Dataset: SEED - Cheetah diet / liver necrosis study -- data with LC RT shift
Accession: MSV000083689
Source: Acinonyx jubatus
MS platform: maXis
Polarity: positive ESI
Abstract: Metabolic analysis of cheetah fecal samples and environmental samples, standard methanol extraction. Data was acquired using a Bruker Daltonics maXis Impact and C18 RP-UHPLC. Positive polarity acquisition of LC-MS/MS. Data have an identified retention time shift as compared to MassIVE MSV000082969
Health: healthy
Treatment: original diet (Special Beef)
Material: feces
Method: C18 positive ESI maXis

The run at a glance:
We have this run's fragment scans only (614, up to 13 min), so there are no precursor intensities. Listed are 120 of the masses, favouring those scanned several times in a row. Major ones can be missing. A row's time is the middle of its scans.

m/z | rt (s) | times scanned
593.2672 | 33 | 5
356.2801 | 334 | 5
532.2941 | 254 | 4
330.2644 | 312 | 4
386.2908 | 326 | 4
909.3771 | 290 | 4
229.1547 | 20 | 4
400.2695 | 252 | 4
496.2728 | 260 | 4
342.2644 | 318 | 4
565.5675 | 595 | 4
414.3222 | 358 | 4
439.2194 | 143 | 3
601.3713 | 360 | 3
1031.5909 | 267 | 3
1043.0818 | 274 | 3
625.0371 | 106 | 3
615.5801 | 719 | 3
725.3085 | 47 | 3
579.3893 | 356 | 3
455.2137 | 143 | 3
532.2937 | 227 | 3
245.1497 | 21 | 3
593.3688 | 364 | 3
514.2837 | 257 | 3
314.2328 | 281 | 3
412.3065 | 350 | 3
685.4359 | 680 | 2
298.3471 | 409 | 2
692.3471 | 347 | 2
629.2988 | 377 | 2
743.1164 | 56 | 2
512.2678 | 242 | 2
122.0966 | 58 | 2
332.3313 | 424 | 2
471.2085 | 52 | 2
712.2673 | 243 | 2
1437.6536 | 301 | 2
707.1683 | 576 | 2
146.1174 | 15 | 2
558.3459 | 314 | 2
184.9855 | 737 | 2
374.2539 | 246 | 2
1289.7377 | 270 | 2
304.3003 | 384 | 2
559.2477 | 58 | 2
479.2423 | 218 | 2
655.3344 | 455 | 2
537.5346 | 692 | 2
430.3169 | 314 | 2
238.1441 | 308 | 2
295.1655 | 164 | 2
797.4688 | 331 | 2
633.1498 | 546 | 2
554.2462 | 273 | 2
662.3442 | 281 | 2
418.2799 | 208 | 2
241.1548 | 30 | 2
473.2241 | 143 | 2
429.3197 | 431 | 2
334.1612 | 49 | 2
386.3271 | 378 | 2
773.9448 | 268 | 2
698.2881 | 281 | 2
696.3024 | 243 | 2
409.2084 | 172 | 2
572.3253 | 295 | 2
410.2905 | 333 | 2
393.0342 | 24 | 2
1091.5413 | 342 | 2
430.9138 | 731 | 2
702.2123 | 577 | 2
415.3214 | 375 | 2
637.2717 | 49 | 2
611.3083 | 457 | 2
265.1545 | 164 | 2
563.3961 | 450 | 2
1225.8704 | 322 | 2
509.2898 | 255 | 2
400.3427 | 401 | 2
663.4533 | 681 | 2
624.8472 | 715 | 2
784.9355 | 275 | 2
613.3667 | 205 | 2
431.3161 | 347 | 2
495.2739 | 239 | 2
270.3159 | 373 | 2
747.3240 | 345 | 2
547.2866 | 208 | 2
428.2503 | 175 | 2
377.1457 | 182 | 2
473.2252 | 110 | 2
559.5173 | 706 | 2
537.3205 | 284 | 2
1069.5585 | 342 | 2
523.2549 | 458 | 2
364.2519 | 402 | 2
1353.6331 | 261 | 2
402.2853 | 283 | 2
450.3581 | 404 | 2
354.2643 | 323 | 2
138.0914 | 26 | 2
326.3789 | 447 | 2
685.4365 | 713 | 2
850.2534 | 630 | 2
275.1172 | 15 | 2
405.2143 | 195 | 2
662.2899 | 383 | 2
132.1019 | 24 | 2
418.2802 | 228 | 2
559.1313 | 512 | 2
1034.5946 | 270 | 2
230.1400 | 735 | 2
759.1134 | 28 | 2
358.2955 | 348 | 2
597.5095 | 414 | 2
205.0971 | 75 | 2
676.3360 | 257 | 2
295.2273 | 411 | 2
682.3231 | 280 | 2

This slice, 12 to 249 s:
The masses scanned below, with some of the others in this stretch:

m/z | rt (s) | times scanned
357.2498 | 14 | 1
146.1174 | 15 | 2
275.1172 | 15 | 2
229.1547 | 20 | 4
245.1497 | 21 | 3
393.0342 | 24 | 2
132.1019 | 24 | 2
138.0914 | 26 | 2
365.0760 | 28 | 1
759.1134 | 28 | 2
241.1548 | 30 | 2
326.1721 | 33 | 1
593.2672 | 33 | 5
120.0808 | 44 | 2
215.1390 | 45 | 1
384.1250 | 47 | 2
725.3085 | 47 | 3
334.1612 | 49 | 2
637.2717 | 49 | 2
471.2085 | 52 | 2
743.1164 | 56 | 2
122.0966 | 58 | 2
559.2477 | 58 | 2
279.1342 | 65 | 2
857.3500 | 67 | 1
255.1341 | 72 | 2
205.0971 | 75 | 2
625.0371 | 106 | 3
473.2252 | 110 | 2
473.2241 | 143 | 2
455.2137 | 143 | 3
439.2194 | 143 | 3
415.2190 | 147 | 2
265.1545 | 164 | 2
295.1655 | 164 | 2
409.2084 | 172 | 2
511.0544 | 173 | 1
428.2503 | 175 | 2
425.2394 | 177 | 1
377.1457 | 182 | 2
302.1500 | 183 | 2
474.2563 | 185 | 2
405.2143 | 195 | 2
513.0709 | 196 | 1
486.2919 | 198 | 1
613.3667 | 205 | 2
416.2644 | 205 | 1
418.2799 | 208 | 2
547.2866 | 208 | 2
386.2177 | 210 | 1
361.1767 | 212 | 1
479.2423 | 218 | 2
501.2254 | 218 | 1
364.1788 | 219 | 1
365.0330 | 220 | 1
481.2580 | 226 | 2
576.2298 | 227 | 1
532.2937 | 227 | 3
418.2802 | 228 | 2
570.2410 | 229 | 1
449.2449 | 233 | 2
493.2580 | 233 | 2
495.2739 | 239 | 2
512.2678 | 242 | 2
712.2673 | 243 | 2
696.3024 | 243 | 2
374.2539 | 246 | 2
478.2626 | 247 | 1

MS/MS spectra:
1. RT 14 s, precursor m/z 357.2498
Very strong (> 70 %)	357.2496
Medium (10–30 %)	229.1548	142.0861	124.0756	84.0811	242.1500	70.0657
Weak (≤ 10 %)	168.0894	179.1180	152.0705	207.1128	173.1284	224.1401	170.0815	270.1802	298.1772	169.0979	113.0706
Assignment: Tentative composition C17H33N4O4+. This spectrum alone may not be enough to confirm it. (p = 0.76).
Fragment ions: 357.2496: precursor; 298.1772: C14H24N3O4+ loss of C3H9N; 242.1500: C11H20N3O3+; 229.1548: C11H21N2O3+; 224.1401: C11H18N3O2+; 179.1180: C10H15N2O+; 173.1284: C8H17N2O2+; 170.0815: C8H12NO3+; 169.0979: C8H13N2O2+; 168.0894: C8H12N2O2+•; 152.0705: C8H10NO2+; 142.0861: C7H12NO2+; 124.0756: C7H10NO+; 113.0706: C5H9N2O+; 84.0811: C5H10N+; 70.0657: C4H8N+

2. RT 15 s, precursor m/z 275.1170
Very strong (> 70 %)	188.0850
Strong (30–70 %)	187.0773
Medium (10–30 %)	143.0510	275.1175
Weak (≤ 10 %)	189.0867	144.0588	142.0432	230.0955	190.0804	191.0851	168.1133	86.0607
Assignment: Tentative formulas, best first: C10H19N4O3S+ 0.51. If right, neutral C10H18N4O3S, [M+H]+. If C10H19N4O3S+: fragment formulas: 230.0955 C9H16N3O2S+, 188.0850 C7H14N3OS+, 144.0588 C5H10N3S+, 142.0432 C5H8N3S+. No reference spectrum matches.

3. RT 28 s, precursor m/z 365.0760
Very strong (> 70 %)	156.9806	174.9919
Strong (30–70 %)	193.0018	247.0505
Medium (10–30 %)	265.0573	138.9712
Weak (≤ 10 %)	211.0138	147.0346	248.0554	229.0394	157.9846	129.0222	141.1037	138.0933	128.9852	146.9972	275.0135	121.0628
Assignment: Likely metal adduct ion. (p = 0.56)

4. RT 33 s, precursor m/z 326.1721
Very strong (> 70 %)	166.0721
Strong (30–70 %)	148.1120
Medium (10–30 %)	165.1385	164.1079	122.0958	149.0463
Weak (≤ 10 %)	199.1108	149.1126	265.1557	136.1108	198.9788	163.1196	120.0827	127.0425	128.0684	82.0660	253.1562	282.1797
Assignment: Low-mass fragments fit 166.0721 C6H8N5O+, 165.1385 C10H17N2+, 149.0463 C6H5N4O+, 148.1120 C10H14N+. No confident formula. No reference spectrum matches.

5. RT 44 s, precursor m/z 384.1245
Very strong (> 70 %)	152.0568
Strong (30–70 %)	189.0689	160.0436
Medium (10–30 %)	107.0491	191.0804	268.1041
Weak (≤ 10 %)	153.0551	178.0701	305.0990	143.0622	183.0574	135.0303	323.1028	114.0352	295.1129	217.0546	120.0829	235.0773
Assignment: Low-mass fragments fit 153.0551 C8H9O3+, 135.0303 C5H3N4O+, 107.0491 C7H7O+. No confident formula. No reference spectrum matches.

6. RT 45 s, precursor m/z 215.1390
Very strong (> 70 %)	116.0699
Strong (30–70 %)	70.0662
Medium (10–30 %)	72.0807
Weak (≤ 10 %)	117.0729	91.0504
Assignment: Likely Valylproline, CC(C)C(N)C(=O)N1CCCC1C(=O)O or a close isomer (C10H18N2O3, [M+H]+). (p = 0.76). Class: Carboxylic acids and derivatives.
Fragment ions: 116.0699: C5H10NO2+ loss of C5H9NO; 91.0504: C2H7N2O2+; 72.0807: C4H10N+

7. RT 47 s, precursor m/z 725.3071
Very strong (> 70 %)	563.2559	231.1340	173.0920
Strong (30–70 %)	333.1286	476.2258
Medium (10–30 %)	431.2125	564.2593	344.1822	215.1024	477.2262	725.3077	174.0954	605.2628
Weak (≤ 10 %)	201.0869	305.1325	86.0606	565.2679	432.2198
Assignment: Tentative composition C29H49N4O17+. (p = 0.71).
Fragment ions: 725.3077: precursor; 563.2559: C23H39N4O12+; 476.2258: C22H36O11+•; 432.2198: C15H34N3O11+; 344.1822: C15H26N3O6+; 305.1325: C24H17+; 231.1340: C10H19N2O4+; 215.1024: C9H15N2O4+; 201.0869: C8H13N2O4+; 173.0920: C7H13N2O3+; 86.0606: C4H8NO+

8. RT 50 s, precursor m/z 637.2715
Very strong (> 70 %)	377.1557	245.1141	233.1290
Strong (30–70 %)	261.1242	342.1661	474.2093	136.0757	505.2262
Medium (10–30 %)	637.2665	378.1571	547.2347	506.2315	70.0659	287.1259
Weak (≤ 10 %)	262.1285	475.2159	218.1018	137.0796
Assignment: Ion C29H41N4O12+, likely [M+H]+ of C29H40N4O12; structure open. (p = 0.75).
Fragment ions: 637.2665: precursor; 505.2262: C21H35N3O11+•; 474.2093: C20H32N3O10+; 377.1557: C15H25N2O9+; 342.1661: C15H24N3O6+; 287.1259: C15H17N3O3+•; 261.1242: C14H17N2O3+; 245.1141: C10H17N2O5+; 233.1290: C13H17N2O2+; 218.1018: C9H16NO5+; 136.0757: C8H10NO+; 70.0659: C4H8N+

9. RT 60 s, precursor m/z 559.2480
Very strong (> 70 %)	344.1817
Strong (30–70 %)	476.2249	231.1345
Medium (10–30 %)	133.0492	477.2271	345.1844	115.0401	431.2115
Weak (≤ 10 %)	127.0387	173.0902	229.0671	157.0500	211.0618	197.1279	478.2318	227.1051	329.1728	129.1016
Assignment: Low-mass fragments fit 157.0500 C7H9O4+, 127.0387 C6H7O3+. No confident formula. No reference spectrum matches.

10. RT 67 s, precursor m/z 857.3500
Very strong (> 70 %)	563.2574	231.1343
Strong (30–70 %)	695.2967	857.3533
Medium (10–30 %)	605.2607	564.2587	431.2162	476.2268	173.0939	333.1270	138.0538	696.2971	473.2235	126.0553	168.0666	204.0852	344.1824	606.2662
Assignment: Precursor loses C6H10O5 to 695.2967. Low-mass fragments fit 126.0553 C6H8NO2+. No confident formula. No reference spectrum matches.

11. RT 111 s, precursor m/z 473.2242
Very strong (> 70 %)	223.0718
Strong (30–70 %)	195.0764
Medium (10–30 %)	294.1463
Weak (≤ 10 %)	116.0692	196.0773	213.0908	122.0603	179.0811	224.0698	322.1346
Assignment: Low-mass fragments fit 122.0603 C7H8NO+. Tentative formulas, best first: C20H33N4O9+ 0.12. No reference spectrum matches.

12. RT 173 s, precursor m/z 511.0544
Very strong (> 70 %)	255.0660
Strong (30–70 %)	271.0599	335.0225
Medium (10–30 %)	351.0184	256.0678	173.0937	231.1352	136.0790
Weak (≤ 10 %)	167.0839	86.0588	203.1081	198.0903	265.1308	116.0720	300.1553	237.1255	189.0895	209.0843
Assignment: Ion C21H19O13S+, likely [M+H]+ of C21H18O13S; structure open. (p = 0.79).
Candidates for C21H18O13S [M+H]+, with the chance of each: Daidzein 7-glucuronide-4'-sulfate, O=C(O)C1OC(Oc2ccc3c(=O)c(-c4ccc(OS(=O)(=O)O)cc4)coc3c2)C(O)C(O)C1O 0.34; Daidzein 4'-glucuronide-7-sulfate, O=C(O)C1OC(Oc2ccc(-c3coc4cc(OS(=O)(=O)O)ccc4c3=O)cc2)C(O)C(O)C1O 0.19; not listed 0.47
Fragment ions: 351.0184: C11H11O13+; 335.0225: C15H11O7S+; 271.0599: C15H11O5+; 255.0660: C15H11O4+

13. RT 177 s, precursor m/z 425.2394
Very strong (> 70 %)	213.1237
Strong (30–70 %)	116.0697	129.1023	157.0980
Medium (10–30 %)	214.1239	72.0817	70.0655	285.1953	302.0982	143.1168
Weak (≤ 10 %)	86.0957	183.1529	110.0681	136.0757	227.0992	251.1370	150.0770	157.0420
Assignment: Tentative composition C20H33N4O6+. (p = 0.59).
Fragment ions: 285.1953: C18H25N2O+; 227.0992: C5H15N4O6+; 213.1237: C10H17N2O3+; 157.0980: C7H13N2O2+; 150.0770: C5H12NO4+; 136.0757: C8H10NO+; 129.1023: C6H13N2O+; 86.0957: C5H12N+; 72.0817: C4H10N+; 70.0655: C4H8N+

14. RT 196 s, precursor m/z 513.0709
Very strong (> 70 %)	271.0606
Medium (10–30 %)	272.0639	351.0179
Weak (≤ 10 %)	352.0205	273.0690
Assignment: Tentative composition C21H21O13S+. (p = 0.64).
Candidates for C21H20O13S [M+H]+, with the chance of each: O=c1c(-c2ccc(OS(=O)(=O)O)cc2)coc2cc(OC3OC(CO)C(O)C(O)C3O)cc(O)c12 (in silico) 0.07; O=c1cc(-c2ccc(OC3OC(CO)C(O)C(O)C3O)cc2)oc2cc(OS(=O)(=O)O)cc(O)c12 (in silico) 0.05; not listed 0.88
Fragment ions: 351.0179: C15H11O8S+; 271.0606: C15H11O5+

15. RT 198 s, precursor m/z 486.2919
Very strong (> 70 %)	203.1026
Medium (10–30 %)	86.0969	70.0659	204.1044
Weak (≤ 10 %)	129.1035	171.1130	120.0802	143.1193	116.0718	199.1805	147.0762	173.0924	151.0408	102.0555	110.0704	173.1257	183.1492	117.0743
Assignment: Ion C22H40N5O7+, likely [M+H]+ of C22H39N5O7; structure open. A better scan would help confirm this. (p = 0.79).
Candidates for C22H39N5O7 [M+H]+, with the chance of each: CC(NC(=O)C1CCCN1C(=O)C(NC(=O)C(NC(=O)C(N)C(C)C)C(C)C)C(C)O)C(=O)O (in silico) 0.13; not listed 0.87
Fragment ions: 203.1026: C8H15N2O4+; 199.1805: C11H23N2O+; 173.0924: C7H13N2O3+; 171.1130: C8H15N2O2+; 147.0762: C5H11N2O3+; 120.0802: C8H10N+; 110.0704: C5H8N3+; 102.0555: C4H8NO2+; 86.0969: C5H12N+; 70.0659: C4H8N+

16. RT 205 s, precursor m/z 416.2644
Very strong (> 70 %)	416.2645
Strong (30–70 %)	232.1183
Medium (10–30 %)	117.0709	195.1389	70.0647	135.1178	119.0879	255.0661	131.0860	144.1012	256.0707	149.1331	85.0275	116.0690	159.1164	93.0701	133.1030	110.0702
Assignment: Tentative composition C21H38NO7+. (p = 0.56).
Fragment ions: 416.2645: precursor; 232.1183: C10H18NO5+; 195.1389: C12H19O2+; 159.1164: C12H15+; 149.1331: C11H17+; 144.1012: C7H14NO2+; 135.1178: C10H15+; 131.0860: C10H11+; 117.0709: C9H9+; 93.0701: C7H9+; 85.0275: C4H5O2+; 70.0647: C4H8N+

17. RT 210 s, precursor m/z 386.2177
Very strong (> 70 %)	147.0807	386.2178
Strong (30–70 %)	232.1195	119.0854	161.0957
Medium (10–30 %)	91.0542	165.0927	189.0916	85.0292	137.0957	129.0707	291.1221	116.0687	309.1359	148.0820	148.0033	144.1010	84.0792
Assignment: Ion C19H32NO7+, likely [M+H]+ of C19H31NO7; structure open. (p = 0.80).
Fragment ions: 386.2178: precursor; 291.1221: C16H19O5+; 189.0916: C12H13O2+; 161.0957: C11H13O+; 147.0807: C10H11O+; 144.1010: C7H14NO2+; 137.0957: C9H13O+; 129.0707: C10H9+; 119.0854: C9H11+; 91.0542: C7H7+; 85.0292: C4H5O2+

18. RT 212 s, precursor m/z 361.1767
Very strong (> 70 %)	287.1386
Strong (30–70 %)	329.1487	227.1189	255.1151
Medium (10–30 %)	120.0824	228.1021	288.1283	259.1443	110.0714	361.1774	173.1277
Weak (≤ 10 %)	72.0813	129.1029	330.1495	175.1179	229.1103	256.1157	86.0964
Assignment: Low-mass fragments fit 110.0714 C5H8N3+, 86.0964 C5H12N+, 72.0813 C4H10N+. No confident formula. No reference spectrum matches.

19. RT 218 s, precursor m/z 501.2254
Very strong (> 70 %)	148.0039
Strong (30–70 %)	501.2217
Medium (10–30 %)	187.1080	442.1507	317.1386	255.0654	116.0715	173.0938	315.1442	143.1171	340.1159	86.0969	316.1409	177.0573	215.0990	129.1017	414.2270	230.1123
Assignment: Precursor loses C3H9N to 442.1507. Low-mass fragments fit 86.0969 C5H12N+. No confident formula. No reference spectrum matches.

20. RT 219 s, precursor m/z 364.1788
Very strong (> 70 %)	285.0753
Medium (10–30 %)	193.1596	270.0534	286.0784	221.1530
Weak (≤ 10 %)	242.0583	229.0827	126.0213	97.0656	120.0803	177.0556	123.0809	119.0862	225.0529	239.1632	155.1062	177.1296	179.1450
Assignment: Low-mass fragments fit 123.0809 C8H11O+, 120.0803 C8H10N+. No confident formula. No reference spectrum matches.

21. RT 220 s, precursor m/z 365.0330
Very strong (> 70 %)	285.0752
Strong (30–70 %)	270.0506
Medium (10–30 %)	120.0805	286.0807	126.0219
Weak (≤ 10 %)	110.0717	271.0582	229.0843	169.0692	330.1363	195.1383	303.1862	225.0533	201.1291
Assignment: Precursor loses SO3 to 285.0752. Low-mass fragments fit 120.0805 C8H10N+, 110.0717 C5H8N3+. Often a marker: 120.0805 (phenylalanine immonium); isomers are possible. No confident formula. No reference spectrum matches.

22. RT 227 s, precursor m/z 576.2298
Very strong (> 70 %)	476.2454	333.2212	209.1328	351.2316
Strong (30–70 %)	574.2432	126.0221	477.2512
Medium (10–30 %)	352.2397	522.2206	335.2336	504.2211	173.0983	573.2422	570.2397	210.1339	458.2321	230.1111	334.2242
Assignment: Tentative composition C26H42NO9S2+. (p = 0.69).
Fragment ions: 522.2206: C23H40NO8S2+ loss of C3H2O; 504.2211: C24H40O7S2+•; 476.2454: C26H38NO5S+; 458.2321: C23H38O7S+•; 352.2397: C24H32O2+•; 351.2316: C24H31O2+; 333.2212: C24H29O+; 209.1328: C16H17+; 126.0221: C2H8NO3S+

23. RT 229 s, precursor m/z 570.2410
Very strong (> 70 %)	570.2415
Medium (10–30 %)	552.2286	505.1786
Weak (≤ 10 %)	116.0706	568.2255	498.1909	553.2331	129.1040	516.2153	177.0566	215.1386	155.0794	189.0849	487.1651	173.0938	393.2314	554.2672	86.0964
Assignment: Low-mass fragments fit 116.0706 C5H10NO2+, 86.0964 C5H12N+. Often a marker: 86.0964 (leucine or isoleucine immonium); isomers are possible. No confident formula. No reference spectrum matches.

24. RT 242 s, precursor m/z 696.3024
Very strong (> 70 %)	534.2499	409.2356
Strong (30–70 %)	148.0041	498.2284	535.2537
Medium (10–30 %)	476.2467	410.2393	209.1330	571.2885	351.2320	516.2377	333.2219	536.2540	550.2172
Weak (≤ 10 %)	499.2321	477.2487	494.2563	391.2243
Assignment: Tentative composition C32H51NNaO12S+. (p = 0.69).
Candidates for C32H51NO12S [M+Na]+, with the chance of each: CC(CCC(=O)NCCS(=O)(=O)O)C1CCC2C3C(O)CC4=CC(=O)CCC4(C)C3CC(OC3OC(CO)C(O)C(O)C3O)C12C (in silico) 0.12; CC(CCC(=O)NCCS(=O)(=O)O)C1CCC2C3C(OC4OC(CO)C(O)C(O)C4O)CC4=CC(=O)CCC4(C)C3CC(O)C12C (in silico) 0.03; not listed 0.85
Fragment ions: 571.2885: C30H44NaO9+; 534.2499: C26H41NNaO7S+; 516.2377: C26H39NNaO6S+; 498.2284: C26H37NNaO5S+; 409.2356: C24H34NaO4+; 391.2243: C24H32NaO3+; 148.0041: C2H7NNaO3S+

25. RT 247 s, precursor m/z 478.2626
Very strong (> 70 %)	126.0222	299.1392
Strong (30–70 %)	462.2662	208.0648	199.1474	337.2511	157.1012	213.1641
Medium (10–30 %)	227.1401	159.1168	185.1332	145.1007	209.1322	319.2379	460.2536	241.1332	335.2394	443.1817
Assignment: [M+H-2H2O]+ of C26H43NO7S; a weak lead is CC(CCC(=O)NCCS(=O)(=O)O)C1CCC2C3C(O)CC4CC(=O)CCC4(C)C3CC(O)C12C or something close to it. (p = 0.56).
Fragment ions: 335.2394: C21H35OS+; 213.1641: C16H21+; 209.1322: C16H17+; 208.0648: C7H14NO4S+; 199.1474: C15H19+; 185.1332: C14H17+; 159.1168: C12H15+; 157.1012: C12H13+; 145.1007: C11H13+; 126.0222: C2H8NO3S+

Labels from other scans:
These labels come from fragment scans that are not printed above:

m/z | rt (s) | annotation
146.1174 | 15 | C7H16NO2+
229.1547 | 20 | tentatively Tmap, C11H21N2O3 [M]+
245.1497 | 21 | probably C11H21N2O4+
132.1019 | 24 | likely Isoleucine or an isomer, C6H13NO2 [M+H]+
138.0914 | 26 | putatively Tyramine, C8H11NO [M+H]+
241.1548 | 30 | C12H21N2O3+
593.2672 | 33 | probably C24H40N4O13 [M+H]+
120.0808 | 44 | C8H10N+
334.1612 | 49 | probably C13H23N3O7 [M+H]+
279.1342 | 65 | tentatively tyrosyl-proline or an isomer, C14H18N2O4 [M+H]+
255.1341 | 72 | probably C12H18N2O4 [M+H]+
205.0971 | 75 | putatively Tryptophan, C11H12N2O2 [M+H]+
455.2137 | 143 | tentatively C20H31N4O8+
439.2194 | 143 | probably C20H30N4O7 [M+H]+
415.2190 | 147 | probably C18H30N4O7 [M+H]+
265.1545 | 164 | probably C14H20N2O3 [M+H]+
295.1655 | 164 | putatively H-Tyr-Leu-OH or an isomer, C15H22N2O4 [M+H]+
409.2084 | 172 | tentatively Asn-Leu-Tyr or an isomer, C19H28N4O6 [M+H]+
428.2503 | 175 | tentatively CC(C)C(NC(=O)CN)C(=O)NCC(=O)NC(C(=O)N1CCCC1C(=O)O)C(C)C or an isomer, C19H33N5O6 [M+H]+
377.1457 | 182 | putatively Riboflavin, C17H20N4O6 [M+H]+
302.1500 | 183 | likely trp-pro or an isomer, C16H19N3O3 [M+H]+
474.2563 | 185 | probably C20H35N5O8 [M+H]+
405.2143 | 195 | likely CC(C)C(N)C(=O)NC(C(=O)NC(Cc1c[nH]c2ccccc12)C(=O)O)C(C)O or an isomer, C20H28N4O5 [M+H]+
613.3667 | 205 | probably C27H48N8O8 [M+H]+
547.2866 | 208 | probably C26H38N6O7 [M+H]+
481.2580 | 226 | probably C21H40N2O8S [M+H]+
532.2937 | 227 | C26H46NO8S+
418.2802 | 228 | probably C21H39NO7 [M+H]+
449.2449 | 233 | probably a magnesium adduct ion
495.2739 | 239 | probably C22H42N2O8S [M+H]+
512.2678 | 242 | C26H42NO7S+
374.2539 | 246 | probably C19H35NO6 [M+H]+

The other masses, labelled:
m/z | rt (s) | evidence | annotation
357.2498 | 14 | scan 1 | tentatively C17H33N4O4+
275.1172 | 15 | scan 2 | unassigned
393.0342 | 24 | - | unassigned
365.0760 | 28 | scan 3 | probably a metal adduct ion
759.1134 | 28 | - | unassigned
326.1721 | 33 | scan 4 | unassigned
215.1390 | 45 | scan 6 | likely Valylproline or an isomer, C10H18N2O3 [M+H]+
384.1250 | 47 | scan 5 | unassigned
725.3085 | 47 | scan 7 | tentatively C29H49N4O17+
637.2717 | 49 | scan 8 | probably C29H40N4O12 [M+H]+
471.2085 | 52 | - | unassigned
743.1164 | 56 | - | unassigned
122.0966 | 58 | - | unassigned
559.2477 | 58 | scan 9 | unassigned
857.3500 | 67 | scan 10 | unassigned
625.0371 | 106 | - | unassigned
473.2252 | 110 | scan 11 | unassigned
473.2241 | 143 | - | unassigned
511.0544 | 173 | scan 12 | probably C21H18O13S [M+H]+
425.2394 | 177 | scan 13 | tentatively C20H33N4O6+
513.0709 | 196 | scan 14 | tentatively C21H21O13S+
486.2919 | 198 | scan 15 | probably C22H39N5O7 [M+H]+
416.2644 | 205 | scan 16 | tentatively C21H38NO7+
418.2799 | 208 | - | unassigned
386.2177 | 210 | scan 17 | probably C19H31NO7 [M+H]+
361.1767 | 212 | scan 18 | unassigned
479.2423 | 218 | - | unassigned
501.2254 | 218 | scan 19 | unassigned
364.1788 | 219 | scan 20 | unassigned
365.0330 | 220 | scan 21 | unassigned
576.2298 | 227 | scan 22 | tentatively C26H42NO9S2+
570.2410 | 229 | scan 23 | unassigned
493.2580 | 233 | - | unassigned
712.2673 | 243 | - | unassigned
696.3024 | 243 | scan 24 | tentatively C32H51NNaO12S+
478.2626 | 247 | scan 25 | tentatively CC(CCC(=O)NCCS(=O)(=O)O)C1CCC2C3C(O)CC4CC(=O)CCC4(C)C3CC(O)C12C or an isomer, C26H43NO7S [M+H-2H2O]+